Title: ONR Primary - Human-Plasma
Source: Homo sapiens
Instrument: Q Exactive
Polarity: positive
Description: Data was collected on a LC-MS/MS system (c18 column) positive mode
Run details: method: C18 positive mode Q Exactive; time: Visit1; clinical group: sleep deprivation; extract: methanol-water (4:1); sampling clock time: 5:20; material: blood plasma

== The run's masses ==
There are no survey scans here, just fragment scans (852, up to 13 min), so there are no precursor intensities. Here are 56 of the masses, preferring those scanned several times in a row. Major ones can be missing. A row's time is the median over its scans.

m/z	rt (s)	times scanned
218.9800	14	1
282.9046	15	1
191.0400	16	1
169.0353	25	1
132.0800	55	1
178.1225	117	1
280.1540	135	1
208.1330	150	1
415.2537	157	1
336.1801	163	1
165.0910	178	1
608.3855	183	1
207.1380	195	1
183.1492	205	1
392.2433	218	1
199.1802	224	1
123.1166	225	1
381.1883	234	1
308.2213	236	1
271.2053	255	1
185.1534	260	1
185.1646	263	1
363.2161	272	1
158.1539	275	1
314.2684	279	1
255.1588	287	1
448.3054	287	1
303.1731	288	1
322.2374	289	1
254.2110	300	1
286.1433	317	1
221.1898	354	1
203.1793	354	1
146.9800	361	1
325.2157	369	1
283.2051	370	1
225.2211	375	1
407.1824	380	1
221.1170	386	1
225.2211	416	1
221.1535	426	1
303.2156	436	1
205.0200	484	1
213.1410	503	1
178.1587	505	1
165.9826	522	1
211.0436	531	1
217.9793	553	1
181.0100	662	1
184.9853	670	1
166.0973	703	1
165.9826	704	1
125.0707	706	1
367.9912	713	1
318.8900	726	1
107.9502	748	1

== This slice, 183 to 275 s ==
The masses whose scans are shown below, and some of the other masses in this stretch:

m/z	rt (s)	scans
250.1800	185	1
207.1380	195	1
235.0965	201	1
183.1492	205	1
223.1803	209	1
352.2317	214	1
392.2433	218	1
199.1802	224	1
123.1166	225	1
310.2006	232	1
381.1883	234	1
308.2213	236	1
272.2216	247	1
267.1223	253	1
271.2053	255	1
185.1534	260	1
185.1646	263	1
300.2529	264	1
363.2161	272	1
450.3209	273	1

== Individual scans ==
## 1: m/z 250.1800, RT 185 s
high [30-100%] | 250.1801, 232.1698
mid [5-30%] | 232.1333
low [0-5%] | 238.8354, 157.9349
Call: Composition C15H24NO2+; not identified further.
Peak formulas, by exact mass: m/z 232.1698 C15H22NO+ (loss of H2O); m/z 250.1801 C15H24NO2+ (precursor)

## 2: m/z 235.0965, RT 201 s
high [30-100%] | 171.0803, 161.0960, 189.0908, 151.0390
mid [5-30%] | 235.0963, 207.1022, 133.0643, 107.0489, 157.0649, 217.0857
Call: Composition C13H15O4+; not identified further.
Peak formulas, by exact mass: m/z 107.0489 C7H7O+; m/z 133.0643 C9H9O+; m/z 151.0390 C8H7O3+ (loss of C5H8O); m/z 157.0649 C11H9O+ (loss of C2H6O3); m/z 161.0960 C11H13O+ (loss of C2H2O3); m/z 171.0803 C12H11O+ (loss of CH2O2 + H2O); m/z 189.0908 C12H13O2+ (loss of CH2O2); m/z 207.1022 C12H15O3+ (loss of CO); m/z 217.0857 C13H13O3+ (loss of H2O); m/z 235.0963 C13H15O4+ (precursor)

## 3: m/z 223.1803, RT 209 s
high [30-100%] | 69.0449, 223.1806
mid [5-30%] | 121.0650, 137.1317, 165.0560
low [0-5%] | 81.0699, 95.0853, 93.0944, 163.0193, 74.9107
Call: Likely formula C13H22N2O ([M+H]+, ion C13H23N2O+).
Chance of each structure for C13H22N2O [M+H]+: 1-imidazol-1-yldecan-1-one, CCCCCCCCCC(=O)n1ccnc1, p=0.09; 5-imidazol-1-yl-5-methyl-2-propan-2-ylcyclohexan-1-ol, CC(C)C1CCC(C)(n2ccnc2)CC1O, p=0.04; something else, p=0.87
Peak formulas, by exact mass: m/z 69.0449 C3H5N2+; m/z 81.0699 C6H9+; m/z 95.0853 C7H11+; m/z 121.0650 C8H9O+; m/z 137.1317 C10H17+ (loss of C3H6N2O); m/z 223.1806 C13H23N2O+ (precursor)

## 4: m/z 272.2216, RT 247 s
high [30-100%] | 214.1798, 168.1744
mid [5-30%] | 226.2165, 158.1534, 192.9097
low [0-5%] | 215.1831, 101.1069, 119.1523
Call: Likely formula C15H29NO3 ([M+H]+, ion C15H30NO3+). Class: Carboxylic acids and derivatives.
Chance of each structure for C15H29NO3 [M+H]+: CCCCCCCCC(NC(C)CC(C)=O)C(=O)O (in silico), p=0.07; CCCCCC(O)C=CCNC(C(=O)O)C(C)CC, p=0.07; CCCCCCCCCCNC(CC(C)=O)C(=O)O (in silico), p=0.03; something else, p=0.83
Peak formulas, by exact mass: m/z 158.1534 C9H20NO+; m/z 168.1744 C11H22N+; m/z 214.1798 C12H24NO2+ (loss of C3H6O); m/z 226.2165 C14H28NO+ (loss of CH2O2)

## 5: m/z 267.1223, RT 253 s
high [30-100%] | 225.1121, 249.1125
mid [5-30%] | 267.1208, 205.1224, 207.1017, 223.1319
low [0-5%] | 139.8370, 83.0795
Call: Composition C14H19O5+; not identified further.
Peak formulas, by exact mass: m/z 205.1224 C13H17O2+ (loss of CH2O3); m/z 207.1017 C12H15O3+ (loss of C2H4O2); m/z 223.1319 C13H19O3+ (loss of CO2); m/z 225.1121 C12H17O4+ (loss of C2H2O); m/z 249.1125 C14H17O4+ (loss of H2O); m/z 267.1208 C14H19O5+ (precursor)

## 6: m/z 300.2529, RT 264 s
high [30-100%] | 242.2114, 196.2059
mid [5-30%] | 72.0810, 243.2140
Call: Likely formula C17H33NO3 ([M+H]+, ion C17H34NO3+). Class: Carboxylic acids and derivatives.
Peak formulas, by exact mass: m/z 72.0810 C4H10N+; m/z 196.2059 C13H26N+; m/z 242.2114 C14H28NO2+ (loss of C3H6O)

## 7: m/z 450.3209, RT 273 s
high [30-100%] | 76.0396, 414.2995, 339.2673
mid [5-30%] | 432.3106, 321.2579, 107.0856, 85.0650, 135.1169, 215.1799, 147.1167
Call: [M+H]+ of C26H43NO5. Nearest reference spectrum Glycoursodeoxycholic acid, CC(CCC(=O)NCC(=O)O)C1CCC2C3C(O)CC4CC(O)CCC4(C)C3CCC12C; the fit is partial, so an isomer is as likely. Could also be glycodeoxycholic acid (CC(CCC(=O)NCC(=O)O)C1CCC2C3CCC4CC(O)CCC4(C)C3CC(O)C12C).
Peak formulas, by exact mass: m/z 76.0396 C2H6NO2+; m/z 85.0650 C5H9O+; m/z 107.0856 C8H11+; m/z 135.1169 C10H15+; m/z 147.1167 C11H15+; m/z 215.1799 C16H23+; m/z 321.2579 C24H33+; m/z 339.2673 C24H35O+; m/z 414.2995 C26H40NO3+ (loss of 2 H2O); m/z 432.3106 C26H42NO4+ (loss of H2O)

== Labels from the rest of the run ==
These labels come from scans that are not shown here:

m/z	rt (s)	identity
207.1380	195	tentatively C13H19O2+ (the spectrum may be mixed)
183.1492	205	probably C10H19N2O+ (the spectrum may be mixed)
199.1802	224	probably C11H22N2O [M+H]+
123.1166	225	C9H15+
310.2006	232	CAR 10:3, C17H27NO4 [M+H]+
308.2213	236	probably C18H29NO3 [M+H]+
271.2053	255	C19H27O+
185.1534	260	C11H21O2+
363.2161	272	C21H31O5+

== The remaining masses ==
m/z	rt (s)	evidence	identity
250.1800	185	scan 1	C15H24NO2+
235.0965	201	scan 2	C13H15O4+
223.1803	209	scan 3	probably C13H22N2O [M+H]+
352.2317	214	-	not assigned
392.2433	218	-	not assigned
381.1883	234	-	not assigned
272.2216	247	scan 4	probably C15H29NO3 [M+H]+
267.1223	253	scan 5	C14H19O5+
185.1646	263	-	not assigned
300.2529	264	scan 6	probably C17H33NO3 [M+H]+
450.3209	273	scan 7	tentatively Glycoursodeoxycholic acid or an isomer, C26H43NO5 [M+H]+